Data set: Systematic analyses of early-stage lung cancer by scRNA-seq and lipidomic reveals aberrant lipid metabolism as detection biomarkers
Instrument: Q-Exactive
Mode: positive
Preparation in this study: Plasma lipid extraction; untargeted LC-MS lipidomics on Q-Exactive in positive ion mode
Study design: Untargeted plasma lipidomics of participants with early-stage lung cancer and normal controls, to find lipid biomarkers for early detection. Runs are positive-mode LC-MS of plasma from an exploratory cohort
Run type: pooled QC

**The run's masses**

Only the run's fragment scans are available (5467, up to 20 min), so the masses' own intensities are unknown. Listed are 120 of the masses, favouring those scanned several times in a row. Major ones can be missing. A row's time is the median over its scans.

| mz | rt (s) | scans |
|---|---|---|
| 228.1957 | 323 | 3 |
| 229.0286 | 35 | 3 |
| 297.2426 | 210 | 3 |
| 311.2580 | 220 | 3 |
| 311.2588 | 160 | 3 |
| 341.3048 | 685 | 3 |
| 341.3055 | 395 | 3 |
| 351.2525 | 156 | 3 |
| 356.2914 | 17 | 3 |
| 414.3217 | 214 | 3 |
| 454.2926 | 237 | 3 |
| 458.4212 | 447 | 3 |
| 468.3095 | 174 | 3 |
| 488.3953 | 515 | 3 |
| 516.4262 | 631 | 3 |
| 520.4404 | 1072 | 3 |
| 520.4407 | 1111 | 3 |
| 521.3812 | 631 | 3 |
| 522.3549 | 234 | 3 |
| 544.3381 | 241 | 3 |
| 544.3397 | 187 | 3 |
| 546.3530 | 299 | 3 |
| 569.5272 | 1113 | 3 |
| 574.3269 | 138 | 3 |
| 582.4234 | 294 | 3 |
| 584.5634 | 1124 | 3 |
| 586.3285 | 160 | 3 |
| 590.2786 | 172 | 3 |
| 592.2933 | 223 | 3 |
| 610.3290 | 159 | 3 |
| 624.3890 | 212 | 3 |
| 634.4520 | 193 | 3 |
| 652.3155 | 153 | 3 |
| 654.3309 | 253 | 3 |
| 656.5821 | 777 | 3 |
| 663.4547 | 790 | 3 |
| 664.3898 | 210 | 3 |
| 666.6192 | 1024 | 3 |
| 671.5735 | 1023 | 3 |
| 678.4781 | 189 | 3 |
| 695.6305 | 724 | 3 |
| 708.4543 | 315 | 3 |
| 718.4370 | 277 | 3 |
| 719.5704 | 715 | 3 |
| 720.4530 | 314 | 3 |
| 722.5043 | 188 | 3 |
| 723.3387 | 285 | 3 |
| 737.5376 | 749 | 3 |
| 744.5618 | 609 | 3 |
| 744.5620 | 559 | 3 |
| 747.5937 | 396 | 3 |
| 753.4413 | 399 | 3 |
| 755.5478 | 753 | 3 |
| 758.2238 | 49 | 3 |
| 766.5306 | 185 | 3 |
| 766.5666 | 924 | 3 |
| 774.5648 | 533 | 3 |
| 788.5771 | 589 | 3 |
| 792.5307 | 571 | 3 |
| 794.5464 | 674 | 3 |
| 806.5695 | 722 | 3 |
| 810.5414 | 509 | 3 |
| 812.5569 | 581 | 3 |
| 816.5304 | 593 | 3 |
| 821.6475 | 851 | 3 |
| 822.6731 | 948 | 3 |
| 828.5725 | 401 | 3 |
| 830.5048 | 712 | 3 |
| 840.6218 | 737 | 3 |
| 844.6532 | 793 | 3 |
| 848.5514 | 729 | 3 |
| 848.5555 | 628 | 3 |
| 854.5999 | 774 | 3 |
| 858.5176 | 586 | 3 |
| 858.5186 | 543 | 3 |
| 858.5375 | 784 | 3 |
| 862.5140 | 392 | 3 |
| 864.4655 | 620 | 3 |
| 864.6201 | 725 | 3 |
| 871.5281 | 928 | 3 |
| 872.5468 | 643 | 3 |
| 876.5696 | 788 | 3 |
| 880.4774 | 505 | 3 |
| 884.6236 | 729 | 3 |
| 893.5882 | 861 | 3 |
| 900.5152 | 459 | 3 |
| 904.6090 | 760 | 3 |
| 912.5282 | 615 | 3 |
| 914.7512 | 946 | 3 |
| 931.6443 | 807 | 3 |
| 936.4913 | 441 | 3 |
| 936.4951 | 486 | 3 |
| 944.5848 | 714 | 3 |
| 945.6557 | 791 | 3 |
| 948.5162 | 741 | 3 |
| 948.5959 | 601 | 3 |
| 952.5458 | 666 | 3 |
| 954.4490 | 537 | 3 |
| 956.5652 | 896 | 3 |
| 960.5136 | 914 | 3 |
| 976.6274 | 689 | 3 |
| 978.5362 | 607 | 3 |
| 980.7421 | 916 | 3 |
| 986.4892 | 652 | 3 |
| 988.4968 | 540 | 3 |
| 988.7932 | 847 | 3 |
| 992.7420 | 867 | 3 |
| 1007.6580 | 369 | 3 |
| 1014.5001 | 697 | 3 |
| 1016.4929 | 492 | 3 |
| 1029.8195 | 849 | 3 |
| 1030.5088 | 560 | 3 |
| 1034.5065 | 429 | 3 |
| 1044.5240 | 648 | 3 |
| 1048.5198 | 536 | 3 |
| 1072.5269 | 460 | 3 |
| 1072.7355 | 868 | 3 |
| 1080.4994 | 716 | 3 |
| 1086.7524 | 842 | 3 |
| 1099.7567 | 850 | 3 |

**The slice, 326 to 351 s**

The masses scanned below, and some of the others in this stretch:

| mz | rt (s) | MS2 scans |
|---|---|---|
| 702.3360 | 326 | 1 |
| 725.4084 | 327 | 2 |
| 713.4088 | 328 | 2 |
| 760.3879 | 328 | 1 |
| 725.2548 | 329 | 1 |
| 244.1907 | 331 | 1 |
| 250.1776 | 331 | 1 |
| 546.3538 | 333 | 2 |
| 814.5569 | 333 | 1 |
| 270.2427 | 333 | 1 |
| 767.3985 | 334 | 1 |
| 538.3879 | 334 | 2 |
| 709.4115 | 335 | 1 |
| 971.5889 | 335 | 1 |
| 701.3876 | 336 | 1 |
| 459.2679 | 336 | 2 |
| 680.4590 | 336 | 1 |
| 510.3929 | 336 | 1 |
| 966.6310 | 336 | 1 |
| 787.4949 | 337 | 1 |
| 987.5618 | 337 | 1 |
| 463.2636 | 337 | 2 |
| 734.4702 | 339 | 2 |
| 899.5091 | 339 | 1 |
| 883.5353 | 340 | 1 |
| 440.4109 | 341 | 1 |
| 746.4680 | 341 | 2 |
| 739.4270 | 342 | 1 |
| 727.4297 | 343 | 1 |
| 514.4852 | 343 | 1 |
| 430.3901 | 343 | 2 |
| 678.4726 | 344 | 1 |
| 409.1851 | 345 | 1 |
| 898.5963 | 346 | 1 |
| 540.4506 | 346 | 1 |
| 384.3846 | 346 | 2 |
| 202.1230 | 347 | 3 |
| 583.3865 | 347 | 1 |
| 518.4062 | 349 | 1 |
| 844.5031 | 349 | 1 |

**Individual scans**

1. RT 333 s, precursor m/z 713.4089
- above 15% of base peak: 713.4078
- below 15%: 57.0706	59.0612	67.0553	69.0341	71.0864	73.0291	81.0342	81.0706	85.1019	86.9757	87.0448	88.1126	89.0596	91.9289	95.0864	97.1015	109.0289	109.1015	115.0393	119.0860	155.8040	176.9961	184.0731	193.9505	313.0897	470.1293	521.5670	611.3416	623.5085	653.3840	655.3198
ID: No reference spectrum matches. Formula: undetermined. By mass alone: 119.0860 C9H11+, 115.0393 C5H7O3+, 109.1015 C8H13+, 97.1015 C7H13+, 95.0864 C7H11+, 89.0596 C4H9O2+, 88.1126 C5H14N+, 87.0448 C4H7O2+, 85.1019 C6H13+, 81.0706 C6H9+, 73.0291 C3H5O2+, 71.0864 C5H11+, 67.0553 C5H7+, 59.0612 C2H7N2+, 57.0706 C4H9+.

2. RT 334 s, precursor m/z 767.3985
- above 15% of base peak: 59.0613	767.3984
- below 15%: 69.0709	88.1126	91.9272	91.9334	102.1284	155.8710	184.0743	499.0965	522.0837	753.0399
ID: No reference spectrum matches. Formula: undetermined. By mass alone: 102.1284 C6H16N+, 88.1126 C5H14N+, 69.0709 C5H9+, 59.0613 C2H7N2+.

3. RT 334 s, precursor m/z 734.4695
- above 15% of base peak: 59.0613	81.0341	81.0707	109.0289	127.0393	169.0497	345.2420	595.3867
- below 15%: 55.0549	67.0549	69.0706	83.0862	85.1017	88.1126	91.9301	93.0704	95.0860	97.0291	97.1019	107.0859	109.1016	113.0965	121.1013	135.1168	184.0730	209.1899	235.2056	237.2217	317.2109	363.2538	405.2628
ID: Likely formula C37H64O13 ([M+NH4]+, ion C37H68NO13+).
Assigned peaks: m/z 67.0549 C5H7+ | m/z 69.0706 C5H9+ | m/z 81.0341 C5H5O+ | m/z 81.0707 C6H9+ | m/z 83.0862 C6H11+ | m/z 85.1017 C6H13+ | m/z 93.0704 C7H9+ | m/z 95.0860 C7H11+ | m/z 97.0291 C5H5O2+ | m/z 97.1019 C7H13+ | m/z 107.0859 C8H11+ | m/z 109.0289 C6H5O2+ | m/z 121.1013 C9H13+ | m/z 127.0393 C6H7O3+ | m/z 135.1168 C10H15+ | m/z 169.0497 C8H9O4+ | m/z 209.1899 C14H25O+ | m/z 237.2217 C16H29O+ | m/z 317.2109 C20H29O3+ | m/z 345.2420 C22H33O3+ | m/z 363.2538 C22H35O4+

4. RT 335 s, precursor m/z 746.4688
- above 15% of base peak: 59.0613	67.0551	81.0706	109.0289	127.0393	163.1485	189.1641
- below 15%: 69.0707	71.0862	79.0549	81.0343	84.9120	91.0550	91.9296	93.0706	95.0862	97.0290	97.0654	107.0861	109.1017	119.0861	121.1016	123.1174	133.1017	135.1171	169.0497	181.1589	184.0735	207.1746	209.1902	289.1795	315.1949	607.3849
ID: Ion formula probably C38H68NO13+.
Assigned peaks: m/z 67.0551 C5H7+ | m/z 69.0707 C5H9+ | m/z 79.0549 C6H7+ | m/z 81.0343 C5H5O+ | m/z 81.0706 C6H9+ | m/z 91.0550 C7H7+ | m/z 93.0706 C7H9+ | m/z 95.0862 C7H11+ | m/z 97.0290 C5H5O2+ | m/z 97.0654 C6H9O+ | m/z 107.0861 C8H11+ | m/z 109.0289 C6H5O2+ | m/z 109.1017 C8H13+ | m/z 119.0861 C9H11+ | m/z 121.1016 C9H13+ | m/z 123.1174 C9H15+ | m/z 127.0393 C6H7O3+ | m/z 133.1017 C10H13+ | m/z 163.1485 C12H19+ | m/z 169.0497 C8H9O4+ | m/z 181.1589 C12H21O+ | m/z 189.1641 C14H21+ | m/z 207.1746 C14H23O+ | m/z 289.1795 C18H25O3+

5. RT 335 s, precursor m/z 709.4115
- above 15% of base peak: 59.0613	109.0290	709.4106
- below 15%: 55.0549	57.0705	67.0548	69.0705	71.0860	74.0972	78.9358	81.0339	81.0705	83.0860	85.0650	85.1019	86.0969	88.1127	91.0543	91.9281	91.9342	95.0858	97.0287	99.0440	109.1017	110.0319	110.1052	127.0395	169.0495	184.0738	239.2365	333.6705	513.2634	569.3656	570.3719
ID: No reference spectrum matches. Formula: undetermined. By mass alone: 95.0858 C7H11+, 88.1127 C5H14N+, 85.1019 C6H13+, 83.0860 C6H11+, 81.0705 C6H9+, 71.0860 C5H11+, 69.0705 C5H9+, 59.0613 C2H7N2+, 57.0705 C4H9+.

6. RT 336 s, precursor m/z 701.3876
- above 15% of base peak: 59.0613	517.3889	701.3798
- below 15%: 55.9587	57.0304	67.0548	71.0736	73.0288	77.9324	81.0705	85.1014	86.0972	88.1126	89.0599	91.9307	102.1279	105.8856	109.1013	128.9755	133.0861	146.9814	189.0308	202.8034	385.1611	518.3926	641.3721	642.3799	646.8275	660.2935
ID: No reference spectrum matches. Formula: undetermined. Neutral losses: C2H4O2 to 641.3721. By mass alone: 109.1013 C8H13+, 102.1279 C6H16N+, 89.0599 C4H9O2+, 88.1126 C5H14N+, 86.0972 C5H12N+, 85.1014 C6H13+, 81.0705 C6H9+, 73.0288 C3H5O2+, 67.0548 C5H7+, 59.0613 C2H7N2+.

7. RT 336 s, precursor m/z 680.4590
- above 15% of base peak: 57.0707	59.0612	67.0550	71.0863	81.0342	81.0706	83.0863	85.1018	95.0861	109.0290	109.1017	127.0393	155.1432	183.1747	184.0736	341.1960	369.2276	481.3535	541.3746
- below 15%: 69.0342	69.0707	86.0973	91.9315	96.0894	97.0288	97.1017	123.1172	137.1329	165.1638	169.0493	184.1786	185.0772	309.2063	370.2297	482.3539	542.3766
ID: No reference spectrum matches. Formula: undetermined. By mass alone: 137.1329 C10H17+, 123.1172 C9H15+, 109.1017 C8H13+, 97.1017 C7H13+, 95.0861 C7H11+, 86.0973 C5H12N+, 85.1018 C6H13+, 83.0863 C6H11+, 81.0706 C6H9+, 71.0863 C5H11+, 69.0707 C5H9+, 67.0550 C5H7+, 59.0612 C2H7N2+, 57.0707 C4H9+.

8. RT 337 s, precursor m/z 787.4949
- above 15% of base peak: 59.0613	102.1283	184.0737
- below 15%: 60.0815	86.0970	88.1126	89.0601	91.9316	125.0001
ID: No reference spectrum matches. Formula: undetermined. By mass alone: 102.1283 C6H16N+, 89.0601 C4H9O2+, 86.0970 C5H12N+, 60.0815 C3H10N+, 59.0613 C2H7N2+.

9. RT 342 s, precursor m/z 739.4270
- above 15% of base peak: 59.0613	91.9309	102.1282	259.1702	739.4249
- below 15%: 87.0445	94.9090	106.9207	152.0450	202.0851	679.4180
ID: Comes out with scan 3, and together they fit one molecule, C37H64O13, as [M+NH4]+ there and [M+Na]+ here. That would make the ion C37H64NaO13+.

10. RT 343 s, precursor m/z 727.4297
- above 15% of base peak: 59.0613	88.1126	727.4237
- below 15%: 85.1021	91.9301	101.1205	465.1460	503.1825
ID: Ion formula probably C36H64NaO13+. This ion alone may not settle the call. Much of the strong signal is not assigned to this ion.

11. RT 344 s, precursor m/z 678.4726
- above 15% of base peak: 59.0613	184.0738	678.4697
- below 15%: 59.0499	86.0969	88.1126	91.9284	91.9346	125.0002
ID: Likely formula C35H69NO9P ([M]+, ion C35H69NO9P+).
Assigned peaks: m/z 59.0499 C3H7O+ | m/z 86.0969 C5H12N+ | m/z 125.0002 C2H6O4P+ | m/z 678.4697 C35H69NO9P+ (precursor)

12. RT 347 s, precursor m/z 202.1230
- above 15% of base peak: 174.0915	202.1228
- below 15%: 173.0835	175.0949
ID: Tentatively 6-ethoxy-2,4-dimethylquinoline, CCOc1ccc2nc(C)cc(C)c2c1 (C13H15NO, [M+H]+). Likely class: Quinolines and derivatives.
Possible structures for C13H15NO [M+H]+ (probability): 0.67 6-ethoxy-2,4-dimethylquinoline, CCOc1ccc2nc(C)cc(C)c2c1 | 0.33 none of these
Assigned peaks: m/z 174.0915 C11H12NO+ | m/z 202.1228 C13H16NO+ (precursor)

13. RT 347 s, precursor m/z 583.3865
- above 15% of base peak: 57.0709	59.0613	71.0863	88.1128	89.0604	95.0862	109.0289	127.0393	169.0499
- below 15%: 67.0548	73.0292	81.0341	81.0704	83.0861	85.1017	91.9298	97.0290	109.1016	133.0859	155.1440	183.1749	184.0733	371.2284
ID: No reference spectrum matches. Formula: undetermined. By mass alone: 109.1016 C8H13+, 95.0862 C7H11+, 89.0604 C4H9O2+, 88.1128 C5H14N+, 85.1017 C6H13+, 81.0704 C6H9+, 73.0292 C3H5O2+, 71.0863 C5H11+, 59.0613 C2H7N2+, 57.0709 C4H9+.

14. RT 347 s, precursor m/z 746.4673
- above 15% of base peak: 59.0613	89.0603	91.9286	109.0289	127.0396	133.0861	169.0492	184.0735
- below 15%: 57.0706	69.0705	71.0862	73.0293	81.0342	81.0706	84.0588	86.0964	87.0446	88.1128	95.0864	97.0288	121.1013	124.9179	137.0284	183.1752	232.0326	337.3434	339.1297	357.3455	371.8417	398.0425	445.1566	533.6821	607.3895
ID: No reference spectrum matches. Formula: undetermined. By mass alone: 95.0864 C7H11+, 89.0603 C4H9O2+, 87.0446 C4H7O2+, 81.0706 C6H9+, 71.0862 C5H11+, 59.0613 C2H7N2+, 57.0706 C4H9+.

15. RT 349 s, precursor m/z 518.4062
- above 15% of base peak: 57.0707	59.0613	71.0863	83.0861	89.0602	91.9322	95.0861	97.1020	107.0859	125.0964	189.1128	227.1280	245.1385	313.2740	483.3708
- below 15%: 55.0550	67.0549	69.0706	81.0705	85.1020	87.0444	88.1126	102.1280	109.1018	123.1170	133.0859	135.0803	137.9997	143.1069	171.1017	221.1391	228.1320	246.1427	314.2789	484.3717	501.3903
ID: Ion formula probably C28H56NO7+.
Assigned peaks: m/z 55.0550 C4H7+ | m/z 57.0707 C4H9+ | m/z 67.0549 C5H7+ | m/z 69.0706 C5H9+ | m/z 71.0863 C5H11+ | m/z 81.0705 C6H9+ | m/z 83.0861 C6H11+ | m/z 85.1020 C6H13+ | m/z 87.0444 C4H7O2+ | m/z 95.0861 C7H11+ | m/z 97.1020 C7H13+ | m/z 107.0859 C8H11+ | m/z 109.1018 C8H13+ | m/z 123.1170 C9H15+ | m/z 125.0964 C8H13O+ | m/z 135.0803 C9H11O+ | m/z 143.1069 C8H15O2+ | m/z 171.1017 C9H15O3+ | m/z 189.1128 C9H17O4+ | m/z 227.1280 C12H19O4+ | m/z 245.1385 C12H21O5+ | m/z 313.2740 C19H37O3+ | m/z 483.3708 C28H51O6+

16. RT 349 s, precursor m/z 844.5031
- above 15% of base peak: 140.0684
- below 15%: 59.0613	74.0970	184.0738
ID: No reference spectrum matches. Formula: undetermined. By mass alone: 74.0970 C4H12N+, 59.0613 C2H7N2+.

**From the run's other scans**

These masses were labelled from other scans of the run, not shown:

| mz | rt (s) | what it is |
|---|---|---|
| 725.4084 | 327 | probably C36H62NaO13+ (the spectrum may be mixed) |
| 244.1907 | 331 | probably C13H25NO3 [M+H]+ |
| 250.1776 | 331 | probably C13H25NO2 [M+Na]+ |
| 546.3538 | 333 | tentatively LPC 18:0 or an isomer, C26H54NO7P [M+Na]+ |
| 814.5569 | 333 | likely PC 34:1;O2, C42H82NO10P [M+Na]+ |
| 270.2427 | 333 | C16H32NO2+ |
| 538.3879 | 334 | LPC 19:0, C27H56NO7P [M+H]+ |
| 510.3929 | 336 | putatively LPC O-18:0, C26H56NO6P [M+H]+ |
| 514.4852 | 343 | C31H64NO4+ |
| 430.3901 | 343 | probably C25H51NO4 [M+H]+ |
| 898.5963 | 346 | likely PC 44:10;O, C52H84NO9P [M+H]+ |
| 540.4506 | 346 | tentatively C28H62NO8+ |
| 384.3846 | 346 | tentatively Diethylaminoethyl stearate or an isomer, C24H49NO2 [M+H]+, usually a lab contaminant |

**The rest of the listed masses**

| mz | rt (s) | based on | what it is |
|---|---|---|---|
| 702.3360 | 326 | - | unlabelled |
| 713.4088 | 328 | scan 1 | unlabelled |
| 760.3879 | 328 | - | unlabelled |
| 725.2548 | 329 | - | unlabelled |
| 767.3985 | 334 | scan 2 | unlabelled |
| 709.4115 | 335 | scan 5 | unlabelled |
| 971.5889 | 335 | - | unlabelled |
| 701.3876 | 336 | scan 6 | unlabelled |
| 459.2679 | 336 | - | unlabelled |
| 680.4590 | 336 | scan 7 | unlabelled |
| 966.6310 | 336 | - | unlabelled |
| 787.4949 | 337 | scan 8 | unlabelled |
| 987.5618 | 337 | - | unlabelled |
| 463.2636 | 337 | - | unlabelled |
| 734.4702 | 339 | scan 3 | probably C37H64O13 [M+NH4]+ |
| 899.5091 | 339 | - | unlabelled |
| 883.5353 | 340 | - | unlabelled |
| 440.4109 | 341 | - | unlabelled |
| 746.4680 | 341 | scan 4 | tentatively C38H68NO13+ |
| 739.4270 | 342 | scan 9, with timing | probably [M+Na]+ of the molecule that gives 734.4702 (C37H64O13) |
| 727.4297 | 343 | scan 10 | tentatively C36H64NaO13+ (the spectrum may be mixed) |
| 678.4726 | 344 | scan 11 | probably C35H69NO9P [M]+ |
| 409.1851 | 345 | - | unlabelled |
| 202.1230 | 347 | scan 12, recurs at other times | tentatively 6-ethoxy-2,4-dimethylquinoline, C13H15NO [M+H]+ (perhaps background, or a peak's tail) |
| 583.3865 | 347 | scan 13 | unlabelled |
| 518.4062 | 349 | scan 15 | tentatively C28H56NO7+ |
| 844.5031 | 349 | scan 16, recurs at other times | unlabelled (perhaps background, or a peak's tail) |

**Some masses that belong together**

- At 339 s, 2 masses probably come from one molecule, C37H64O13: 734.4702 [M+NH4]+ and 739.4270 [M+Na]+.